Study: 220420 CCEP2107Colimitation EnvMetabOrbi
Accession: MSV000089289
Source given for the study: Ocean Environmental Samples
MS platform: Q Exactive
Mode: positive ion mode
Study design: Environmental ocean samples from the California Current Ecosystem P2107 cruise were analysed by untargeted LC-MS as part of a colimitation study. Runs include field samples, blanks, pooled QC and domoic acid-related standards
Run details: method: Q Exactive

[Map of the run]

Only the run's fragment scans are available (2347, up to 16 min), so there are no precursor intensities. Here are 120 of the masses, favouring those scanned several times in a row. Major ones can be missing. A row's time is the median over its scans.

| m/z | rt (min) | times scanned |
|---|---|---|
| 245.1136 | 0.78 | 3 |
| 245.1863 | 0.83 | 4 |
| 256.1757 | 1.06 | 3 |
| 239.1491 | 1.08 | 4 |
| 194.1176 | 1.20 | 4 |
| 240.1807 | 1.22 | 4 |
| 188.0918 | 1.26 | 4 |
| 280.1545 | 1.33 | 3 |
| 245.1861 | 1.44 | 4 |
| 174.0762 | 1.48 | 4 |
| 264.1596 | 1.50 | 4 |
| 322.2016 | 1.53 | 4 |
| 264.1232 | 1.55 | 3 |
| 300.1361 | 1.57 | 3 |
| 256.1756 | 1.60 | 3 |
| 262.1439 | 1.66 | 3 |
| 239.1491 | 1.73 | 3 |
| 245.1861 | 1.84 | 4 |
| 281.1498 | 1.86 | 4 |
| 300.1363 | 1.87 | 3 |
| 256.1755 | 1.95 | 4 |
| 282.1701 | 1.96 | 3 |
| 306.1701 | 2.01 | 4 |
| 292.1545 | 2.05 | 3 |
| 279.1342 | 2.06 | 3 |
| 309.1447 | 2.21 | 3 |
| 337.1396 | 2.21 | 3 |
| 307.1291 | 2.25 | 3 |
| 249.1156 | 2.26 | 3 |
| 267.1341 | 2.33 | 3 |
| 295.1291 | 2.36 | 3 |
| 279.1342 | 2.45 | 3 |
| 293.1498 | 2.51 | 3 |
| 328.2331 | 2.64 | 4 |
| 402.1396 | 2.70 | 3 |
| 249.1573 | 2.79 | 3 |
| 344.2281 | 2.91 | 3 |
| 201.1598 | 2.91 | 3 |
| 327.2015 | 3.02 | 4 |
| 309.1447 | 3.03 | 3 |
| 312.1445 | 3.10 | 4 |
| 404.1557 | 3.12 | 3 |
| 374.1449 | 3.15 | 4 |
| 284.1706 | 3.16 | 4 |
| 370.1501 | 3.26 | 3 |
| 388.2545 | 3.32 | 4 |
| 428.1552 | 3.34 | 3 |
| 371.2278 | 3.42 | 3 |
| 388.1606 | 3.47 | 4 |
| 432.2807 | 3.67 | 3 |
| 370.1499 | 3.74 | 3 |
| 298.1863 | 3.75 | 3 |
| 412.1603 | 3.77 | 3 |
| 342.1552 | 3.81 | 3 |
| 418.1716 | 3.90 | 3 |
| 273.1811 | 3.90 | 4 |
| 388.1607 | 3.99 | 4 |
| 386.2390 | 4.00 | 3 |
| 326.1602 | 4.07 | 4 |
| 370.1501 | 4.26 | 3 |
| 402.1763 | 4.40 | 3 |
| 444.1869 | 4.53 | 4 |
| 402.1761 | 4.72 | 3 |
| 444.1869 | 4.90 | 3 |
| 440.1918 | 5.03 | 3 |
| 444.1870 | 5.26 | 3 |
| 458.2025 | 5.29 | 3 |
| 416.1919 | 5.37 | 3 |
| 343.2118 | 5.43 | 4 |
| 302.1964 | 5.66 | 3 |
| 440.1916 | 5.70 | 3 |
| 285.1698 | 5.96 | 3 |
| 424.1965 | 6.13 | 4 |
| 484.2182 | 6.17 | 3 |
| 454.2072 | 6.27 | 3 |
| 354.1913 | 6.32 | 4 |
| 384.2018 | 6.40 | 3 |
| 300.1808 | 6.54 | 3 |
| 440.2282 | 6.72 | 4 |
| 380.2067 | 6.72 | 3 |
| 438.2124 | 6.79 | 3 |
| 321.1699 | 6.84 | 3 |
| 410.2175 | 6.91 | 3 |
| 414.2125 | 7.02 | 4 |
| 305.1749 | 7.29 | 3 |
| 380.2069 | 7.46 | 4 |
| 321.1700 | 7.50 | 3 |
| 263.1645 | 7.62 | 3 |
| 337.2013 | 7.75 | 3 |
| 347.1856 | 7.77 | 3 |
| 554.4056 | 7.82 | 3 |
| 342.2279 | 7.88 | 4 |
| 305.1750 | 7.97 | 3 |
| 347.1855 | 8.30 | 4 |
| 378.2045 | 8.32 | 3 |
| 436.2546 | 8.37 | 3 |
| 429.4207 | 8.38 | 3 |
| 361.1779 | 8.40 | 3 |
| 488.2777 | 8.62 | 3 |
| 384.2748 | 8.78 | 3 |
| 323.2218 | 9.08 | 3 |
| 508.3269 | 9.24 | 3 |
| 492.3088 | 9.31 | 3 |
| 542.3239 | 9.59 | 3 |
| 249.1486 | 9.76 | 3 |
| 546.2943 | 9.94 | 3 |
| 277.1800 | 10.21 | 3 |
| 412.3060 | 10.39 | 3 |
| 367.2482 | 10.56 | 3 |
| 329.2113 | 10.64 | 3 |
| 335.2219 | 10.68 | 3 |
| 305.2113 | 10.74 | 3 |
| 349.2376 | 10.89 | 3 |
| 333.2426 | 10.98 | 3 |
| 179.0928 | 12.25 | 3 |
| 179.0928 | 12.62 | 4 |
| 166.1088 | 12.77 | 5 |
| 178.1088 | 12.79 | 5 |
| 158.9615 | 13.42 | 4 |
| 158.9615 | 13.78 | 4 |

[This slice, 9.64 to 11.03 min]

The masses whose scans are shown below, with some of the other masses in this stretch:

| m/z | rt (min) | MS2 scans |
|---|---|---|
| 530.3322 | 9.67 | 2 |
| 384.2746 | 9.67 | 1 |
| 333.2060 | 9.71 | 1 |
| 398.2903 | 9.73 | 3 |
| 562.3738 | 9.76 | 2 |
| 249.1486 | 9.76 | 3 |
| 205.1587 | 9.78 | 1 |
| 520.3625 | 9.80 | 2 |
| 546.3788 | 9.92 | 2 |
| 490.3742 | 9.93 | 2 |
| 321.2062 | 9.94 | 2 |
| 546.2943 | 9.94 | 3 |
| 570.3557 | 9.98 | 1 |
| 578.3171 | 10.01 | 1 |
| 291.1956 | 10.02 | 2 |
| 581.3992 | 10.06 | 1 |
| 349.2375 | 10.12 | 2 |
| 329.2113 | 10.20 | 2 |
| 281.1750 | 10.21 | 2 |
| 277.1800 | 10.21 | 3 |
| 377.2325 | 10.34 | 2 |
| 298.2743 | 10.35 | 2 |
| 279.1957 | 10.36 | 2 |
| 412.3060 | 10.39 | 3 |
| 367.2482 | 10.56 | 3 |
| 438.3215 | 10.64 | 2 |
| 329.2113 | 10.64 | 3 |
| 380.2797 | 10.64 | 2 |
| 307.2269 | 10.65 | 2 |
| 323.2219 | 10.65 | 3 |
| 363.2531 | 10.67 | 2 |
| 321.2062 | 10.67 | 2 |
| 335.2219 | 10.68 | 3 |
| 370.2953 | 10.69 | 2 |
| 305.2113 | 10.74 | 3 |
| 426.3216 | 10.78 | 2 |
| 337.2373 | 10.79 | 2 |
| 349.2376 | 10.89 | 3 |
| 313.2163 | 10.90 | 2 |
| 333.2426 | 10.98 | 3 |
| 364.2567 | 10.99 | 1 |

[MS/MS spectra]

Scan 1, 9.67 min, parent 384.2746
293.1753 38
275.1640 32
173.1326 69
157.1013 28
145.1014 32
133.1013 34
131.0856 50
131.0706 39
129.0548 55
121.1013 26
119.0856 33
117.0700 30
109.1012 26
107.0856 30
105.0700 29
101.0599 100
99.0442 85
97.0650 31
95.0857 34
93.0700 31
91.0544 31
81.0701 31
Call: C21H38NO5+; most likely C21H34O5 as [M+NH4]+. No structure assigned. (p = 0.87).
Annotated peaks:
  81.0701 C6H9+
  91.0544 C7H7+
  93.0700 C7H9+
  95.0857 C7H11+
  97.0650 C6H9O+
  99.0442 C5H7O2+
  101.0599 C5H9O2+
  105.0700 C8H9+
  107.0856 C8H11+
  109.1012 C8H13+
  117.0700 C9H9+
  119.0856 C9H11+
  121.1013 C9H13+
  129.0548 C6H9O3+
  131.0706 C6H11O3+
  131.0856 C10H11+
  133.1013 C10H13+
  145.1014 C11H13+
  157.1013 C12H13+
  173.1326 C13H17+

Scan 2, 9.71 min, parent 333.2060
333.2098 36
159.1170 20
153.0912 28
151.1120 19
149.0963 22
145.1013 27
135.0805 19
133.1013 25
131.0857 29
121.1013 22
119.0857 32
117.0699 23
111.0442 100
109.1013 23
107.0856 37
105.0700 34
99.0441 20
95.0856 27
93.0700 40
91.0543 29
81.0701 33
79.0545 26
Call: Level 3: related to the [M+H]+ ion of 7-ethenyl-1,4a,7-trimethyl-6-oxo-2,3,4,8,8a,9,10,10a-octahydrophenanthrene-1-carboxylic acid, C=CC1(C)CC2CCC3C(C)(C(=O)O)CCCC3(C)C2=CC1=O, with +O (+15.9949 Da). That gives C20H28O4 ([M+H]+). Reads as an extra oxygen (hydroxylated or oxidized form). The link is tentative.
Annotated peaks:
  79.0545 C6H7+
  81.0701 C6H9+
  91.0543 C7H7+
  93.0700 C7H9+
  95.0856 C7H11+
  105.0700 C8H9+
  107.0856 C8H11+
  109.1013 C8H13+
  111.0442 C6H7O2+
  117.0699 C9H9+
  119.0857 C9H11+
  121.1013 C9H13+
  131.0857 C10H11+
  133.1013 C10H13+
  135.0805 C9H11O+
  145.1013 C11H13+
  149.0963 C10H13O+
  151.1120 C10H15O+
  159.1170 C12H15+
  333.2098 C20H29O4+ precursor

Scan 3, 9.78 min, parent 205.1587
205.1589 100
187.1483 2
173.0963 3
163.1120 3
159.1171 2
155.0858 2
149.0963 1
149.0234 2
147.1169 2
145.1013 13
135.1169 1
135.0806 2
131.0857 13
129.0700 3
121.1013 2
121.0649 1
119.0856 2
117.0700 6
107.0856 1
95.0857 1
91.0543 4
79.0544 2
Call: The ion is C14H21O+. (p = 1.00).
Annotated peaks:
  79.0544 C6H7+
  91.0543 C7H7+
  95.0857 C7H11+
  107.0856 C8H11+ (C6H10O lost)
  117.0700 C9H9+ (C5H12O lost)
  119.0856 C9H11+ (C5H10O lost)
  121.0649 C8H9O+ (C6H12 lost)
  121.1013 C9H13+ (C5H8O lost)
  131.0857 C10H11+ (C4H10O lost)
  135.0806 C9H11O+ (C5H10 lost)
  135.1169 C10H15+ (C4H6O lost)
  145.1013 C11H13+ (C3H8O lost)
  147.1169 C11H15+ (C3H6O lost)
  149.0963 C10H13O+ (C4H8 lost)
  159.1171 C12H15+ (C2H6O lost)
  163.1120 C11H15O+ (C3H6 lost)
  187.1483 C14H19+ (H2O lost)
  205.1589 C14H21O+ precursor

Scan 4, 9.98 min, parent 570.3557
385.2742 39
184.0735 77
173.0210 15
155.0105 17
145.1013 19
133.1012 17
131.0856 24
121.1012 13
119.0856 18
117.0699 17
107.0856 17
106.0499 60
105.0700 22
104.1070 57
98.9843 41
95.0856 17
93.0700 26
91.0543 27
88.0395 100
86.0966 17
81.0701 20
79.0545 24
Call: LPC 22:5, C30H52NO7P, [M+H]+; lysophosphatidylcholine by its class-specific fragments.
Annotated peaks:
  79.0545 C6H7+
  81.0701 C6H9+
  86.0966 C5H12N+
  88.0395 C3H6NO2+
  91.0543 C7H7+
  93.0700 C7H9+
  95.0856 C7H11+
  98.9843 H4O4P+
  104.1070 C5H14NO+
  105.0700 C8H9+
  106.0499 C3H8NO3+
  107.0856 C8H11+
  117.0699 C9H9+
  119.0856 C9H11+
  121.1012 C9H13+
  131.0856 C10H11+
  133.1012 C10H13+
  145.1013 C11H13+
  155.0105 C3H8O5P+
  173.0210 C3H10O6P+
  184.0735 C5H15NO4P+
  385.2742 C25H37O3+

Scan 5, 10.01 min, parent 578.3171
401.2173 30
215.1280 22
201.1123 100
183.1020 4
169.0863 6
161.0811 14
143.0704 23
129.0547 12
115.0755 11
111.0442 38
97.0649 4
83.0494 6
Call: C27H48NO12+; most likely C27H44O12 as [M+NH4]+. No structure assigned. (p = 0.93). Class: Carboxylic acids and derivatives.
Possible structures for C27H44O12 [M+NH4]+ (probability):
  COC(=O)CCCCC(=O)OCCCCOC(=O)CCCCC(=O)OCCCCOC(=O)CCCCC(=O)O (in silico), p=0.15
  something else, p=0.85
Annotated peaks:
  83.0494 C5H7O+
  111.0442 C6H7O2+
  115.0755 C6H11O2+
  129.0547 C6H9O3+
  143.0704 C7H11O3+
  161.0811 C7H13O4+
  169.0863 C9H13O3+
  183.1020 C10H15O3+
  201.1123 C10H17O4+
  215.1280 C11H19O4+
  401.2173 C20H33O8+

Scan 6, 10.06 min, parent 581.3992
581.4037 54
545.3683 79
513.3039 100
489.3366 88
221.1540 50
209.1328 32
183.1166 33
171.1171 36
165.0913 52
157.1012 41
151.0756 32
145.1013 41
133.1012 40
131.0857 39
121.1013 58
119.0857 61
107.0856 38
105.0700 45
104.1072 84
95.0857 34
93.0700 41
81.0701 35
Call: Small ions: 171.1171 C13H15+, 165.0913 C10H13O2+, 157.1012 C12H13+, 151.0756 C9H11O2+, 145.1013 C11H13+, 133.1012 C10H13+, 131.0857 C10H11+, 121.1013 C9H13+, 119.0857 C9H11+, 107.0856 C8H11+, 105.0700 C8H9+, 104.1072 C5H14NO+, 95.0857 C7H11+, 93.0700 C7H9+, 81.0701 C6H9+. Possible markers: 104.1072 (choline). No formula scored well. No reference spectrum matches.

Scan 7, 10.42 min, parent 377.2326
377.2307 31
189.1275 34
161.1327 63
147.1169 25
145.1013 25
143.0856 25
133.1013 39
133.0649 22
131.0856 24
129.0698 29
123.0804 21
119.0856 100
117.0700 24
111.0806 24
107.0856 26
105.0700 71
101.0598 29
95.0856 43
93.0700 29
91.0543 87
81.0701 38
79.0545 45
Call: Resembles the [M+H]+ spectrum of 7-hydroxy-1,4a-dimethyl-9-oxo-7-propan-2-yl-2,3,4,4b,5,6,10,10a-octahydrophenanthrene-1-carboxylic acid (CC(C)C1(O)C=C2C(=O)CC3C(C)(C(=O)O)CCCC3(C)C2CC1, m/z 335.2217); the precursor differs by +C2H2O. That gives C22H32O5 ([M+H]+). The link is tentative.
Annotated peaks:
  79.0545 C6H7+
  81.0701 C6H9+
  91.0543 C7H7+
  93.0700 C7H9+
  95.0856 C7H11+
  101.0598 C5H9O2+
  105.0700 C8H9+
  107.0856 C8H11+
  111.0806 C7H11O+
  117.0700 C9H9+
  119.0856 C9H11+
  123.0804 C8H11O+
  129.0698 C10H9+
  131.0856 C10H11+
  133.0649 C9H9O+
  133.1013 C10H13+
  143.0856 C11H11+
  145.1013 C11H13+
  147.1169 C11H15+
  189.1275 C13H17O+
  377.2307 C22H33O5+ precursor

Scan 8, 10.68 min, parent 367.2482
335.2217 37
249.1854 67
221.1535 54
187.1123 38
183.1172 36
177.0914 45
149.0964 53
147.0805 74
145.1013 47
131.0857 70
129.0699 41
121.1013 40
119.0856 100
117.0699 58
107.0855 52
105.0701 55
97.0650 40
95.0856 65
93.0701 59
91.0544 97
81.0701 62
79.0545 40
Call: C21H35O5+; most likely C21H34O5 as [M+H]+. No structure assigned. (p = 0.83).
Annotated peaks:
  79.0545 C6H7+
  81.0701 C6H9+
  91.0544 C7H7+
  93.0701 C7H9+
  95.0856 C7H11+
  97.0650 C6H9O+
  105.0701 C8H9+
  107.0855 C8H11+
  117.0699 C9H9+
  119.0856 C9H11+
  121.1013 C9H13+
  129.0699 C10H9+
  131.0857 C10H11+
  145.1013 C11H13+
  147.0805 C10H11O+
  149.0964 C10H13O+
  177.0914 C11H13O2+
  183.1172 C14H15+
  187.1123 C13H15O+
  221.1535 C14H21O2+
  249.1854 C16H25O2+
  335.2217 C20H31O4+ (CH4O lost)

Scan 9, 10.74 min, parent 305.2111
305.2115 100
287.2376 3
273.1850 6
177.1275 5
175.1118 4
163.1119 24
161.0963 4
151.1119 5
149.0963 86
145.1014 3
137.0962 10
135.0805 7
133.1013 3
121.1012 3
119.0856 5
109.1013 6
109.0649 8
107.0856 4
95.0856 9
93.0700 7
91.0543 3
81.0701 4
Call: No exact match. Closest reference: FA 18:3;O ([M+H-H2O]+ 277.2162), shifted by +27.9949 (+CO). Ion formula C19H29O3+. The link is tentative.
Annotated peaks:
  81.0701 C6H9+
  91.0543 C7H7+
  93.0700 C7H9+
  95.0856 C7H11+
  107.0856 C8H11+
  109.0649 C7H9O+
  109.1013 C8H13+
  119.0856 C9H11+
  121.1012 C9H13+
  133.1013 C10H13+
  135.0805 C9H11O+
  137.0962 C9H13O+
  145.1014 C11H13+
  149.0963 C10H13O+
  151.1119 C10H15O+
  161.0963 C11H13O+
  163.1119 C11H15O+
  175.1118 C12H15O+
  177.1275 C12H17O+
  305.2115 C19H29O3+ precursor

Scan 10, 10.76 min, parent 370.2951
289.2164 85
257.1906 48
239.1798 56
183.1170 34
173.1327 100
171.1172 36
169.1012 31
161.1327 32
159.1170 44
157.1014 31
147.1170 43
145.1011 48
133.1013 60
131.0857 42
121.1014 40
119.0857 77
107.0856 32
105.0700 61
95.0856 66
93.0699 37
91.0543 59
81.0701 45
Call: C21H40NO4+; most likely C21H36O4 as [M+NH4]+. No structure assigned. (p = 0.98).
Annotated peaks:
  81.0701 C6H9+
  91.0543 C7H7+
  93.0699 C7H9+
  95.0856 C7H11+
  105.0700 C8H9+
  107.0856 C8H11+
  119.0857 C9H11+
  121.1014 C9H13+
  131.0857 C10H11+
  133.1013 C10H13+
  145.1011 C11H13+
  147.1170 C11H15+
  157.1014 C12H13+
  159.1170 C12H15+
  161.1327 C12H17+
  169.1012 C13H13+
  171.1172 C13H15+
  173.1327 C13H17+
  183.1170 C14H15+
  239.1798 C18H23+
  257.1906 C18H25O+
  289.2164 C19H29O2+

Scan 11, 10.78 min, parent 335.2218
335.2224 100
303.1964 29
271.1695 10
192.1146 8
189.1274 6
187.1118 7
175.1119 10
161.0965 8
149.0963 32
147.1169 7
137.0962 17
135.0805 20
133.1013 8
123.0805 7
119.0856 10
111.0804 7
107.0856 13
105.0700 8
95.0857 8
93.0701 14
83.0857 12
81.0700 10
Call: The ion is C20H31O4+. (p = 1.00).
Annotated peaks:
  81.0700 C6H9+
  83.0857 C6H11+
  93.0701 C7H9+
  95.0857 C7H11+
  105.0700 C8H9+
  107.0856 C8H11+
  111.0804 C7H11O+
  119.0856 C9H11+
  123.0805 C8H11O+
  133.1013 C10H13+
  135.0805 C9H11O+
  137.0962 C9H13O+
  147.1169 C11H15+
  149.0963 C10H13O+
  161.0965 C11H13O+
  175.1119 C12H15O+
  187.1118 C13H15O+
  189.1274 C13H17O+
  192.1146 C12H16O2+•
  271.1695 C18H23O2+
  303.1964 C19H27O3+ (CH4O lost)
  335.2224 C20H31O4+ precursor

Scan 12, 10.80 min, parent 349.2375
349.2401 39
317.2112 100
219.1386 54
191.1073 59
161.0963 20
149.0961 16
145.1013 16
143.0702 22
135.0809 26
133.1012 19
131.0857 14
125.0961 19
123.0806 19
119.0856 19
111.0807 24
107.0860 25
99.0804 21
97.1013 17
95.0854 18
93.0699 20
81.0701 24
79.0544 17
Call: The ion is C21H33O4+. (p = 1.00).
Annotated peaks:
  79.0544 C6H7+
  81.0701 C6H9+
  93.0699 C7H9+
  95.0854 C7H11+
  97.1013 C7H13+
  99.0804 C6H11O+
  107.0860 C8H11+
  111.0807 C7H11O+
  119.0856 C9H11+
  123.0806 C8H11O+
  125.0961 C8H13O+
  131.0857 C10H11+
  133.1012 C10H13+
  135.0809 C9H11O+
  143.0702 C7H11O3+
  145.1013 C11H13+
  149.0961 C10H13O+
  161.0963 C11H13O+
  191.1073 C12H15O2+
  219.1386 C14H19O2+
  317.2112 C20H29O3+ (CH4O lost)
  349.2401 C21H33O4+ precursor

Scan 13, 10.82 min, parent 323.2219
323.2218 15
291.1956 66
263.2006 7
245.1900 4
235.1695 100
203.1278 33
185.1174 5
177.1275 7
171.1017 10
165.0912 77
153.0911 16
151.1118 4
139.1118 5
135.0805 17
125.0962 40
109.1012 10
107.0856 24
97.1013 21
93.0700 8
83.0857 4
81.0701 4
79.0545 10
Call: C19H31O4+; most likely C19H30O4 as [M+H]+. No structure assigned. (p = 0.88).
Annotated peaks:
  79.0545 C6H7+
  81.0701 C6H9+
  83.0857 C6H11+
  93.0700 C7H9+
  97.1013 C7H13+
  107.0856 C8H11+
  109.1012 C8H13+
  125.0962 C8H13O+
  135.0805 C9H11O+
  139.1118 C9H15O+
  151.1118 C10H15O+
  153.0911 C9H13O2+
  165.0912 C10H13O2+
  171.1017 C9H15O3+
  177.1275 C12H17O+
  185.1174 C10H17O3+
  203.1278 C10H19O4+
  235.1695 C15H23O2+ (C4H8O2 lost)
  263.2006 C17H27O2+ (C2H4O2 lost)
  291.1956 C18H27O3+ (CH4O lost)
  323.2218 C19H31O4+ precursor

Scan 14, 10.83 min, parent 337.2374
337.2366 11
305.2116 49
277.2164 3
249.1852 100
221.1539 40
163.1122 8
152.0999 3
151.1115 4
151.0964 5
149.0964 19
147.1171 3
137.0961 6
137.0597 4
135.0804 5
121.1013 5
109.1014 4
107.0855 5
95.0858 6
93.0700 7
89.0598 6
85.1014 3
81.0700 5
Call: The ion is C20H33O4+. (p = 1.00).
Annotated peaks:
  81.0700 C6H9+
  93.0700 C7H9+
  95.0858 C7H11+
  107.0855 C8H11+
  121.1013 C9H13+
  135.0804 C9H11O+
  137.0961 C9H13O+
  149.0964 C10H13O+
  151.0964 C6H15O4+
  163.1122 C11H15O+
  221.1539 C14H21O2+
  249.1852 C16H25O2+ (C4H8O2 lost)
  305.2116 C19H29O3+ (CH4O lost)
  337.2366 C20H33O4+ precursor

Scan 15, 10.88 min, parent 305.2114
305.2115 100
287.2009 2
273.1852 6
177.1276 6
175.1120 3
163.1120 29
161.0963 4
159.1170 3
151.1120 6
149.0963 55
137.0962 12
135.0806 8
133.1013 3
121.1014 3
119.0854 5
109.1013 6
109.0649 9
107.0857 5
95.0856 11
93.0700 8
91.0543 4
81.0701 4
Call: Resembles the [M+H-H2O]+ spectrum of FA 18:3;O (m/z 277.2162); the precursor differs by +CO. Ion formula C19H29O3+. The formula is firmer than the structure.
Annotated peaks:
  81.0701 C6H9+
  91.0543 C7H7+
  93.0700 C7H9+
  95.0856 C7H11+
  107.0857 C8H11+
  109.0649 C7H9O+
  109.1013 C8H13+
  119.0854 C9H11+
  121.1014 C9H13+
  133.1013 C10H13+
  135.0806 C9H11O+
  137.0962 C9H13O+
  149.0963 C10H13O+
  151.1120 C10H15O+
  159.1170 C12H15+
  161.0963 C11H13O+
  163.1120 C11H15O+
  175.1120 C12H15O+
  177.1276 C12H17O+
  287.2009 C19H27O2+ (H2O lost)
  305.2115 C19H29O3+ precursor

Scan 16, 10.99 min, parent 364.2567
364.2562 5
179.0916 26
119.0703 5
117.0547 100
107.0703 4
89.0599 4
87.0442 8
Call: Best ion formula, uncertain: C22H35O4+. The selected precursor is its M+1 isotope peak. (p = 0.69)

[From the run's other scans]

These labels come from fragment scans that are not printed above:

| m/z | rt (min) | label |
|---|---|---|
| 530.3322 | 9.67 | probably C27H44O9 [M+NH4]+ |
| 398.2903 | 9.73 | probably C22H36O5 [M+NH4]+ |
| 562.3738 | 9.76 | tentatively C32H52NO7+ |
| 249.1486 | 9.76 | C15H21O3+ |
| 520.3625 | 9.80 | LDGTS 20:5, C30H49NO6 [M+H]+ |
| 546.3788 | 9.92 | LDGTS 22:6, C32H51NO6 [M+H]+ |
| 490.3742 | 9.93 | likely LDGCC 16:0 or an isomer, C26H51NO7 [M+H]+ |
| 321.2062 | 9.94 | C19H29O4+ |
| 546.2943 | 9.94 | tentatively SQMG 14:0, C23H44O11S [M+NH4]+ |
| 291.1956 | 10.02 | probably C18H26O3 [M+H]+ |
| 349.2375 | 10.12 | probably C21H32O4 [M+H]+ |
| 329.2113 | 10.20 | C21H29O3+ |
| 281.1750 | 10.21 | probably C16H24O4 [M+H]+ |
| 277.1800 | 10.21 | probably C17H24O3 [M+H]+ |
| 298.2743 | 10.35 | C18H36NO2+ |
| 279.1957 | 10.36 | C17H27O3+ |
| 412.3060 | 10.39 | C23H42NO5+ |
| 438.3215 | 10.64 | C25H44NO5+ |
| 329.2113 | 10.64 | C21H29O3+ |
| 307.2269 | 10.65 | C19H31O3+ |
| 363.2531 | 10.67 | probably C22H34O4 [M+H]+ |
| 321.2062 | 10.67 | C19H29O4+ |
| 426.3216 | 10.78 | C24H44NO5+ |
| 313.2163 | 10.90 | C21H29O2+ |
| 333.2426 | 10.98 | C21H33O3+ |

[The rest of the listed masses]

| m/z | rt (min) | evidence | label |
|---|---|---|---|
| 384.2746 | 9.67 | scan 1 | probably C21H34O5 [M+NH4]+ |
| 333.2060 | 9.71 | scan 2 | probably C20H28O4 [M+H]+ |
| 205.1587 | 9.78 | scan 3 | C14H21O+ |
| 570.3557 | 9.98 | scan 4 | LPC 22:5, C30H52NO7P [M+H]+ |
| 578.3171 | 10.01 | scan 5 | probably C27H44O12 [M+NH4]+ |
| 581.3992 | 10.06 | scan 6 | unknown |
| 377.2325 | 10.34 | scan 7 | probably C22H32O5 [M+H]+ |
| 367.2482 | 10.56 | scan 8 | probably C21H34O5 [M+H]+ |
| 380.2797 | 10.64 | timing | probably [M+NH4]+ of the molecule that gives 363.2531 (C22H34O4) |
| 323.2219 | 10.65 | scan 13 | probably C19H30O4 [M+H]+ |
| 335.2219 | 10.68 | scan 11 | C20H31O4+ |
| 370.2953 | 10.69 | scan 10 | probably C21H36O4 [M+NH4]+ |
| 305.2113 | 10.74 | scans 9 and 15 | C19H29O3+ |
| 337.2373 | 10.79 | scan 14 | C20H33O4+ |
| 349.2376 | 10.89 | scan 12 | C21H33O4+ |
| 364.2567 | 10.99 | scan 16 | perhaps an isotope peak of C22H35O4+ |

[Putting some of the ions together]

- At 10.67 min, 2 masses probably come from one molecule, C22H34O4: 363.2531 [M+H]+ and 380.2797 [M+NH4]+.